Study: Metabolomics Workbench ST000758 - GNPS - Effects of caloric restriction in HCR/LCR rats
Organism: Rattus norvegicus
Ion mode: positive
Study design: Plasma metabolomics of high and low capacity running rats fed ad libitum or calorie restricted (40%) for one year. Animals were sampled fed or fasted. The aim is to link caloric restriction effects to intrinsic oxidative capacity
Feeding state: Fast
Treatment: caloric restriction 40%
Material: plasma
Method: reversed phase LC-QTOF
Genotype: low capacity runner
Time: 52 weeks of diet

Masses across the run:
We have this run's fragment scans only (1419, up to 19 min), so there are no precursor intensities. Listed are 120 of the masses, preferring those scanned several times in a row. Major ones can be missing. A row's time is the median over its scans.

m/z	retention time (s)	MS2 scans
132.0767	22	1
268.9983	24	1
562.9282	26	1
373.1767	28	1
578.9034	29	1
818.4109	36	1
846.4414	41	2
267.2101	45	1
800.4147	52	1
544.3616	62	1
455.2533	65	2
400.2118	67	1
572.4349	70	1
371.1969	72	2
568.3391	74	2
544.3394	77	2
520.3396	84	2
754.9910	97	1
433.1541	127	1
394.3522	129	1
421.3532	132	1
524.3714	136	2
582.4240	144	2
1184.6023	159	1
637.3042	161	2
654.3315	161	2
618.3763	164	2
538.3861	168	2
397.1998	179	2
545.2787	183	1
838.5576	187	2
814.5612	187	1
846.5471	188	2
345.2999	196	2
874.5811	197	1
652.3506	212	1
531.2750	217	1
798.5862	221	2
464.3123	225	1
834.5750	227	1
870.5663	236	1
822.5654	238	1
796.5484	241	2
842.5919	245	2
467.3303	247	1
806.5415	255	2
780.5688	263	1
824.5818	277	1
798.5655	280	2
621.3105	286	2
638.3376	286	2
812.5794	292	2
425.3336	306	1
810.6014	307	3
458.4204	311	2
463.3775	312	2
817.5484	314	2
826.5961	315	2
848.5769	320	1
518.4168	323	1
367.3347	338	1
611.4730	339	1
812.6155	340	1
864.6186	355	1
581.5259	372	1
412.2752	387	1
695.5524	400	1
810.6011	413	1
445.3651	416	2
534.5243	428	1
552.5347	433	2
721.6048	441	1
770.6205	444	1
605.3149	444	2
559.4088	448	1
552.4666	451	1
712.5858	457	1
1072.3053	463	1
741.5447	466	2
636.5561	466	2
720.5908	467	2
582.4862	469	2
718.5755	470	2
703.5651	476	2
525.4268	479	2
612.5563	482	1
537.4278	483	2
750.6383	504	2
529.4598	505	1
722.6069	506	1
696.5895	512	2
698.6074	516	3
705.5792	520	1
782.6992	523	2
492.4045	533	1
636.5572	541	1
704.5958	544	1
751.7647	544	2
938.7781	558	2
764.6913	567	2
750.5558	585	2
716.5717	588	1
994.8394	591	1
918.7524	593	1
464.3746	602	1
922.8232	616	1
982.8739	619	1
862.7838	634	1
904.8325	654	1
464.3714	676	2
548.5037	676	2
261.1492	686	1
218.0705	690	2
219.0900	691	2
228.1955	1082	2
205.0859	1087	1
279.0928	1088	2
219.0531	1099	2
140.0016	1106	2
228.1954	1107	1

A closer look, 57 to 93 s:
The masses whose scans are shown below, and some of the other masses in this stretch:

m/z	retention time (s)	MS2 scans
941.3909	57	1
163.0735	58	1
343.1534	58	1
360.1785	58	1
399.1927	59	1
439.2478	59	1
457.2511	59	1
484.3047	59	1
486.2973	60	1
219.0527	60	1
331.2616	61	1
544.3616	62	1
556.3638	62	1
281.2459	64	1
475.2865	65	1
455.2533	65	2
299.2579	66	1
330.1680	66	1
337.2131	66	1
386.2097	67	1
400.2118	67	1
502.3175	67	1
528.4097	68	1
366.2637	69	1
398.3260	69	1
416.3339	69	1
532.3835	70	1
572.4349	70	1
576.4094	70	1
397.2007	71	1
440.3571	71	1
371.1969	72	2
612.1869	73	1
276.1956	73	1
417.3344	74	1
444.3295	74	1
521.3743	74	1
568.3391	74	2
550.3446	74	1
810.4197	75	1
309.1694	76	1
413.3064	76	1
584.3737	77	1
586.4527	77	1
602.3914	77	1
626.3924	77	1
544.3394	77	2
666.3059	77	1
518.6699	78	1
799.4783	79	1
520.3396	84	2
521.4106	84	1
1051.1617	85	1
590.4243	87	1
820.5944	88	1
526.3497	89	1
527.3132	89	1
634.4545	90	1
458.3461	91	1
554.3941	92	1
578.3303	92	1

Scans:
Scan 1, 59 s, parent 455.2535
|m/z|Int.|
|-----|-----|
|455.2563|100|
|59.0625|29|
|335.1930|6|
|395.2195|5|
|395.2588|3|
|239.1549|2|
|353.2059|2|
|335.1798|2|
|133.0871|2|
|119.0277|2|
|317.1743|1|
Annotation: Tentative composition C26H35N2O5+. This ion alone may not settle the call.

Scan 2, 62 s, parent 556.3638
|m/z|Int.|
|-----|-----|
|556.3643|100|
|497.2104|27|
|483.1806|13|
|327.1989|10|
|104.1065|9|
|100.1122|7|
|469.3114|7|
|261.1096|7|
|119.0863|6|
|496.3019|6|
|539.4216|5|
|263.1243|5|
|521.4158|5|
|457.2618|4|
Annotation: By mass alone: 119.0863 C9H11+, 104.1065 C5H14NO+, 100.1122 C6H14N+. Commonly read as 104.1065 (choline), though other structures fit.

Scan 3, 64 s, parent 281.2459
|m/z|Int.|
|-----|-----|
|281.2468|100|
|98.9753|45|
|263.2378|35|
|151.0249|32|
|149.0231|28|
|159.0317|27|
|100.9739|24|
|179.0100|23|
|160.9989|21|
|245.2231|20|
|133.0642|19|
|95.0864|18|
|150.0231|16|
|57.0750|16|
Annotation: Tentative composition C18H33O2+.

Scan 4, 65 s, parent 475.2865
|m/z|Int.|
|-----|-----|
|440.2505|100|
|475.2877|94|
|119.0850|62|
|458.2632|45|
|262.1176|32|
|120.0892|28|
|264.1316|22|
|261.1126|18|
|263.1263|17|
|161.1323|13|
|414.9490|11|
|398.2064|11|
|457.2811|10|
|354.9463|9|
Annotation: Neutral losses: NH3 to 458.2632, H2O + NH3 to 440.2505. By mass alone: 161.1323 C12H17+, 119.0850 C9H11+. Formula candidates: C23H40N4NaO5+ 0.13.

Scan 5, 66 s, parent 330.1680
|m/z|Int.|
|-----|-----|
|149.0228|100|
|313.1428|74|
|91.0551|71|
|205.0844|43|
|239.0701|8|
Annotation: [M+NH4]+ of C19H20O4: Benzyl butyl phthalate, CCCCOC(=O)c1ccccc1C(=O)OCc1ccccc1, or an isomer much like it.
Peaks: 313.1428 C19H21O4+ loss of NH3 | 149.0228 C8H5O3+ | 91.0551 C7H7+

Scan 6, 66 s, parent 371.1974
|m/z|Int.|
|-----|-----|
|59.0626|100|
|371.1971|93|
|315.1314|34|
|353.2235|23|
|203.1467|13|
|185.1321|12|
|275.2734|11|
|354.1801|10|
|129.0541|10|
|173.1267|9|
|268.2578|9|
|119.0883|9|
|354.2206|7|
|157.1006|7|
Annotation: Tentative composition C21H27N2O4+. This ion alone may not settle the call.

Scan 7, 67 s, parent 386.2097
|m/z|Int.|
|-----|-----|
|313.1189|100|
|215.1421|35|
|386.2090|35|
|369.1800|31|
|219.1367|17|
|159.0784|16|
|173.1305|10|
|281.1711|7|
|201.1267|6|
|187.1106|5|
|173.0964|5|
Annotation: Formula candidates: C21H28N3O4+ 0.33.

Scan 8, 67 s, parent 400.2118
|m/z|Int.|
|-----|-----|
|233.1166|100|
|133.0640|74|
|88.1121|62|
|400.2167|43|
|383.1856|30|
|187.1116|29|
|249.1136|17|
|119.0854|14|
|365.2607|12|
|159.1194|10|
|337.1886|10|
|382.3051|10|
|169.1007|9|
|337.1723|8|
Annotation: Tentative composition C23H30NO5+.
Peaks: 400.2167 C23H30NO5+ (precursor) | 383.1856 C23H27O5+ loss of NH3 | 249.1136 C14H17O4+ | 233.1166 C14H17O3+ | 187.1116 C13H15O+ | 169.1007 C13H13+ | 133.0640 C9H9O+ | 119.0854 C9H11+

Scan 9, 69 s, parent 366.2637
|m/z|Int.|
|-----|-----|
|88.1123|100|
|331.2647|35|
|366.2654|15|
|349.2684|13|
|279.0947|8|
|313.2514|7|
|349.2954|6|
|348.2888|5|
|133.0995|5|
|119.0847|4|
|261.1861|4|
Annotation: Tentative composition C21H36NO4+. This scan alone may not settle the call.
Peaks: 366.2654 C21H36NO4+ (precursor) | 261.1861 C17H25O2+ | 119.0847 C9H11+ | 88.1123 C5H14N+

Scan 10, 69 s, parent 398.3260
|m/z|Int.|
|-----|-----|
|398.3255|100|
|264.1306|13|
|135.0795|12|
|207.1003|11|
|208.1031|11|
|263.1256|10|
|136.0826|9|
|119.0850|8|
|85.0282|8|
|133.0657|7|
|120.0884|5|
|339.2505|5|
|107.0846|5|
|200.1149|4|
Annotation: Level 3: CAR 16:1 | C23H43NO4 | [M+H]+.
Peaks: 398.3255 C23H44NO4+ (precursor) | 133.0657 C9H9O+ | 119.0850 C9H11+ | 107.0846 C8H11+ | 85.0282 C4H5O2+

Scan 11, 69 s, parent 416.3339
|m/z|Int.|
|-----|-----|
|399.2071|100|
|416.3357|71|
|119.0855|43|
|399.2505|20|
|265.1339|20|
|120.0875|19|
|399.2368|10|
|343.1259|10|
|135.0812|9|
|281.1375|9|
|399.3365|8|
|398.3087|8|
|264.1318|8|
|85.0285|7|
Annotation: By mass alone: 135.0812 C9H11O+, 119.0855 C9H11+, 85.0285 C4H5O2+.

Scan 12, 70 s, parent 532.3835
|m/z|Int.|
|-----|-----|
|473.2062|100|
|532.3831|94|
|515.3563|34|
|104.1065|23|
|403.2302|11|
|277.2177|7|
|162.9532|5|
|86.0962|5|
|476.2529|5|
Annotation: The ion is C28H54NO8+.

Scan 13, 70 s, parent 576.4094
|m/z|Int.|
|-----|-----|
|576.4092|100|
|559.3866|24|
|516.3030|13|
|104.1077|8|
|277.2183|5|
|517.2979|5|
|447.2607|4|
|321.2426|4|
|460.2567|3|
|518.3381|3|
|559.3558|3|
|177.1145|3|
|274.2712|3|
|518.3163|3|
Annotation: The ion is C30H58NO9+. Class: Benzene and substituted derivatives. This scan alone may not settle the call.
Peaks: 576.4092 C30H58NO9+ (precursor) | 559.3866 C30H55O9+ loss of NH3 | 447.2607 C22H39O9+ | 277.2183 C18H29O2+ | 177.1145 C11H15NO+•

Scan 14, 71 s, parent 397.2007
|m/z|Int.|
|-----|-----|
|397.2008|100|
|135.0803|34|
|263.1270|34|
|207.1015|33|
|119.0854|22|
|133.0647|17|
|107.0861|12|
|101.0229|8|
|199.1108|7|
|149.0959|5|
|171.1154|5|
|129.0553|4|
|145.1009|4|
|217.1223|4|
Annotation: Tentative composition C24H29O5+.
Candidates for C24H30O6 [M+H-H2O]+, with the chance of each: Dimethyldibenzylidene sorbitol, Cc1ccc(C2OC3COC(c4ccc(C)c(C)c4)OC3C(C(O)CO)O2)cc1C, p=0.10 | Cc1cc(C)cc(C2OC3COC(c4cc(C)cc(C)c4)OC3C(C(O)CO)O2)c1, p=0.03 | not listed, p=0.87
Peaks: 397.2008 C24H29O5+ (precursor) | 263.1270 C15H19O4+ | 217.1223 C14H17O2+ | 207.1015 C12H15O3+ | 199.1108 C14H15O+ | 149.0959 C10H13O+ | 145.1009 C11H13+ | 135.0803 C9H11O+ | 133.0647 C9H9O+ | 129.0553 C6H9O3+ | 119.0854 C9H11+ | 107.0861 C8H11+ | 101.0229 C4H5O3+

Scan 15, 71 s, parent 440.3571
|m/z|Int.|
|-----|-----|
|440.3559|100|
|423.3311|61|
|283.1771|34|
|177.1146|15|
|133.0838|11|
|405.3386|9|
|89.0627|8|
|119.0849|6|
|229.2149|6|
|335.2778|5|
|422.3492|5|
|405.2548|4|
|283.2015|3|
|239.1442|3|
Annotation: The ion is C22H50NO7+.
Peaks: 440.3559 C22H50NO7+ (precursor) | 423.3311 C22H47O7+ loss of NH3 | 422.3492 C22H48NO6+ loss of H2O | 335.2778 C18H39O5+ | 283.1771 C12H27O7+ | 177.1146 C11H15NO+• | 119.0849 C9H11+

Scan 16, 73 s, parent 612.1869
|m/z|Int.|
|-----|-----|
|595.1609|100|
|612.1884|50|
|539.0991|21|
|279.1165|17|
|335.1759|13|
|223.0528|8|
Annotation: Neutral losses: NH3 to 595.1609. Formula candidates: C22H34N3O17+ 0.62. Assuming C22H34N3O17+: peaks explained: 595.1609 C22H31N2O17+, 539.0991 C18H23N2O17+, 335.1759 C21H23N2O2+.

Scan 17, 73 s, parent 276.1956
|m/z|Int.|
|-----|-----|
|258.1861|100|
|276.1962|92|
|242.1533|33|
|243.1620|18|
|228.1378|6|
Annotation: C17H26NO2+; most likely C17H25NO2 as [M+H]+. No structure assigned.
Peaks: 276.1962 C17H26NO2+ (precursor) | 258.1861 C17H24NO+ loss of H2O | 243.1620 C16H21NO+• | 242.1533 C16H20NO+ | 228.1378 C15H18NO+

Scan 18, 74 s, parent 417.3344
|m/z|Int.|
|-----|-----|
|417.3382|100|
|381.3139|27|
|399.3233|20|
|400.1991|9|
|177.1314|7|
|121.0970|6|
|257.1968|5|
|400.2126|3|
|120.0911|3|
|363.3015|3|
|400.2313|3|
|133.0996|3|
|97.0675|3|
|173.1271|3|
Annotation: Tentative composition C27H45O3+.

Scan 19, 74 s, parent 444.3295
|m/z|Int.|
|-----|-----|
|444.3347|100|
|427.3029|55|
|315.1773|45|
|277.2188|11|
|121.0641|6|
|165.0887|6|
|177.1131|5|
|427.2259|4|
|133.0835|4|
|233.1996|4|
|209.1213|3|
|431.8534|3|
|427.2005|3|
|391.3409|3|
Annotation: The ion is C24H46NO6+. This scan alone may not settle the call.

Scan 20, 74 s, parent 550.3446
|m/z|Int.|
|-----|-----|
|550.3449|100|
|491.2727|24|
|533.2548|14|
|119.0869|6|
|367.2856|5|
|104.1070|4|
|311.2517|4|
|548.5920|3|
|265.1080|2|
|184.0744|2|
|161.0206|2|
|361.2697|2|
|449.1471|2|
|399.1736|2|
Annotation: Neutral losses: C3H9N to 491.2727. By mass alone: 104.1070 C5H14NO+. Commonly read as 104.1070 (choline), though other structures fit.

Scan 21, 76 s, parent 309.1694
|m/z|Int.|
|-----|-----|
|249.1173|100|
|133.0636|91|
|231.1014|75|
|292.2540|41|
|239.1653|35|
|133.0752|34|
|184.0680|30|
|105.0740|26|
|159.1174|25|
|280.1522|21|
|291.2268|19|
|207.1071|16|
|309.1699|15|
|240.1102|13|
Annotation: Tentative composition C17H25O5+. This scan alone may not settle the call.

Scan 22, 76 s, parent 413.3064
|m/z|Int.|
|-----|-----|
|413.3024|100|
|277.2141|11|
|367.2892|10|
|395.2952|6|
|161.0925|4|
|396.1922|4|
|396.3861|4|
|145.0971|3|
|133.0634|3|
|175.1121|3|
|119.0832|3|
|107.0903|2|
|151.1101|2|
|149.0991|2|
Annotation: Neutral losses: H2O to 395.2952. By mass alone: 145.0971 C6H13N2O2+.

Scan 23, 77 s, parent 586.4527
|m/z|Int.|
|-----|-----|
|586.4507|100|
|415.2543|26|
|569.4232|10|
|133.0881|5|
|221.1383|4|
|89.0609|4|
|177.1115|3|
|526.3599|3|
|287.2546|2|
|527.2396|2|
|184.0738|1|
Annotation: The ion is C29H64NO10+.
Peaks: 586.4507 C29H64NO10+ (precursor) | 569.4232 C29H61O10+ loss of NH3 | 415.2543 C18H39O10+ | 221.1383 C10H21O5+ | 177.1115 C8H17O4+ | 89.0609 C4H9O2+

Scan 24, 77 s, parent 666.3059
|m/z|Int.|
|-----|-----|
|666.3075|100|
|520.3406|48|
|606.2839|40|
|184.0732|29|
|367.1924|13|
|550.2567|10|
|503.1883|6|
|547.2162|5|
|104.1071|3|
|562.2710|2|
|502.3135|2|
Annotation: Neutral losses: C2H4O2 to 606.2839. By mass alone: 104.1071 C5H14NO+.

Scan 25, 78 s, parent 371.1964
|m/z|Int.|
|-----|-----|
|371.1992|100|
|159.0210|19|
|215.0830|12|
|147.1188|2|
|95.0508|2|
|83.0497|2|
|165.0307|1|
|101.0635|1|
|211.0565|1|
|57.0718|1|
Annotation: Likely metal adduct ion.

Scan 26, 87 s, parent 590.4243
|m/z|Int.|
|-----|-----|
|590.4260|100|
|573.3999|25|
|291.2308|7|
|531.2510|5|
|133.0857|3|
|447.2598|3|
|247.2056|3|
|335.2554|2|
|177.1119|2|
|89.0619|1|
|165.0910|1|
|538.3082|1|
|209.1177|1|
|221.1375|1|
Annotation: C31H60NO9+; most likely C31H56O9 as [M+NH4]+. No structure assigned.
Candidates for C31H56O9 [M+NH4]+, with the chance of each: CCCCCCCCCc1ccc(OCCOCCOCCOCCOCCOCCOCCOCCO)cc1, p=0.43 | CCCCCCC(C)(C)c1ccc(OCCOCCOCCOCCOCCOCCOCCOCCO)cc1, p=0.11 | CCCCC(CCCC)c1ccc(OCCOCCOCCOCCOCCOCCOCCOCCO)cc1, p=0.04 | CCC(C)CCC(CC)c1ccc(OCCOCCOCCOCCOCCOCCOCCOCCO)cc1, p=0.04 | not listed, p=0.38
Peaks: 590.4260 C31H60NO9+ (precursor) | 573.3999 C31H57O9+ loss of NH3 | 447.2598 C22H39O9+ | 291.2308 C19H31O2+ | 247.2056 C17H27O+ | 209.1177 C12H17O3+ | 165.0910 C10H13O2+

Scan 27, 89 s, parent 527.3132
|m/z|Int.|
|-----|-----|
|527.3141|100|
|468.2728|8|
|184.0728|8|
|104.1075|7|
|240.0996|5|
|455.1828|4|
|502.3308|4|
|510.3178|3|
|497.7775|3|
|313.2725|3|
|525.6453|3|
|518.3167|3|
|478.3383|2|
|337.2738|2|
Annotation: By mass alone: 104.1075 C5H14NO+. Commonly read as 104.1075 (choline), though other structures fit.

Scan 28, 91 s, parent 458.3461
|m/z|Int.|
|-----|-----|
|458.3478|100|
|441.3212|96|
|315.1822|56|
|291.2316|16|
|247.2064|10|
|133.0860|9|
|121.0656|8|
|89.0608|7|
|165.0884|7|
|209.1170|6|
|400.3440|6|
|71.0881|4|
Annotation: C25H48NO6+; most likely C25H44O6 as [M+NH4]+. No structure assigned.
Candidates for C25H44O6 [M+NH4]+, with the chance of each: CCCCCCC(C)(C)c1ccc(OCCOCCOCCOCCOCCO)cc1, p=0.50 | CCCCCCCCCc1ccc(OCCOCCOCCOCCOCCO)cc1, p=0.06 | CCC(C)CCC(CC)c1ccc(OCCOCCOCCOCCOCCO)cc1, p=0.04 | CCCCCC(C)(CC)c1ccc(OCCOCCOCCOCCOCCO)cc1, p=0.04 | not listed, p=0.36
Peaks: 458.3478 C25H48NO6+ (precursor) | 441.3212 C25H45O6+ loss of NH3 | 400.3440 C23H46NO4+ loss of C2H2O2 | 315.1822 C16H27O6+ | 247.2064 C17H27O+ | 209.1170 C12H17O3+ | 121.0656 C8H9O+

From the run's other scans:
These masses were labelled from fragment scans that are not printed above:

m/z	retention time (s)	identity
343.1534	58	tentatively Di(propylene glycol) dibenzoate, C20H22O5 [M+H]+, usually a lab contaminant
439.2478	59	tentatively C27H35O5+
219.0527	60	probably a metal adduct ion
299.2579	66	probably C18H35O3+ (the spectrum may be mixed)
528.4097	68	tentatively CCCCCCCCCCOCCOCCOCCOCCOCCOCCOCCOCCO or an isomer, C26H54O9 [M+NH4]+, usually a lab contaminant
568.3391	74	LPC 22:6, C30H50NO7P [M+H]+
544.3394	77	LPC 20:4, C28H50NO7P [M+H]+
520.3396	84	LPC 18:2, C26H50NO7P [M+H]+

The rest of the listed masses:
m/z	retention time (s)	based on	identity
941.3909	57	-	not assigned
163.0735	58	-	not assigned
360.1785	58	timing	probably [M+NH4]+ of the molecule that gives 343.1534 (tentatively Di(propylene glycol) dibenzoate), usually a lab contaminant
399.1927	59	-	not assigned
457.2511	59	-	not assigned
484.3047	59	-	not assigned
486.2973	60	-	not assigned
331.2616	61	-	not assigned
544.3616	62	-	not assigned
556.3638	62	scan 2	not assigned
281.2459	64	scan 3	tentatively C18H33O2+
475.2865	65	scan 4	not assigned
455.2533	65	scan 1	tentatively C26H35N2O5+
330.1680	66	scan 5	Benzyl butyl phthalate or an isomer, C19H20O4 [M+NH4]+, usually a lab contaminant
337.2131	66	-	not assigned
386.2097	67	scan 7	not assigned
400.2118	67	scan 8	tentatively C23H30NO5+
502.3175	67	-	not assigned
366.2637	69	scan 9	tentatively C21H36NO4+
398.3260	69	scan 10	CAR 16:1, C23H43NO4 [M+H]+
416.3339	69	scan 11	not assigned
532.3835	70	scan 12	probably C28H54NO8+
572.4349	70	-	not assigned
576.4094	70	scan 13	probably C30H58NO9+
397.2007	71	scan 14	tentatively C24H29O5+
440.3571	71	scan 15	C22H50NO7+
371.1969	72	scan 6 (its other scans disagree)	tentatively C21H27N2O4+
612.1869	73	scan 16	not assigned
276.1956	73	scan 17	probably C17H25NO2 [M+H]+
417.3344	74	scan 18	tentatively C27H45O3+
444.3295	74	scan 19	probably C24H46NO6+
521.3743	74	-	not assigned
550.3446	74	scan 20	not assigned
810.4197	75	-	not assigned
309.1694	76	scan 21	tentatively C17H25O5+
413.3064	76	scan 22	not assigned
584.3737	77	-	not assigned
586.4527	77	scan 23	C29H64NO10+
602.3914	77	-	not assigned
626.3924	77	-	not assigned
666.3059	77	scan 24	not assigned
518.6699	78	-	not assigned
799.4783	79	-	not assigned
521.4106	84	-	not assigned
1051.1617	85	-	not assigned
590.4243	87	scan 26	probably C31H56O9 [M+NH4]+
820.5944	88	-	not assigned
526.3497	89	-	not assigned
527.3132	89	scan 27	not assigned
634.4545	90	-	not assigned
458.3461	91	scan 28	probably C25H44O6 [M+NH4]+
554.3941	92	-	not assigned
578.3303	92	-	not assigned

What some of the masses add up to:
- At 58 s, 2 masses probably come from one molecule, tentatively Di(propylene glycol) dibenzoate (C20H22O5), usually a lab contaminant: 343.1534 [M+H]+ and 360.1785 [M+NH4]+.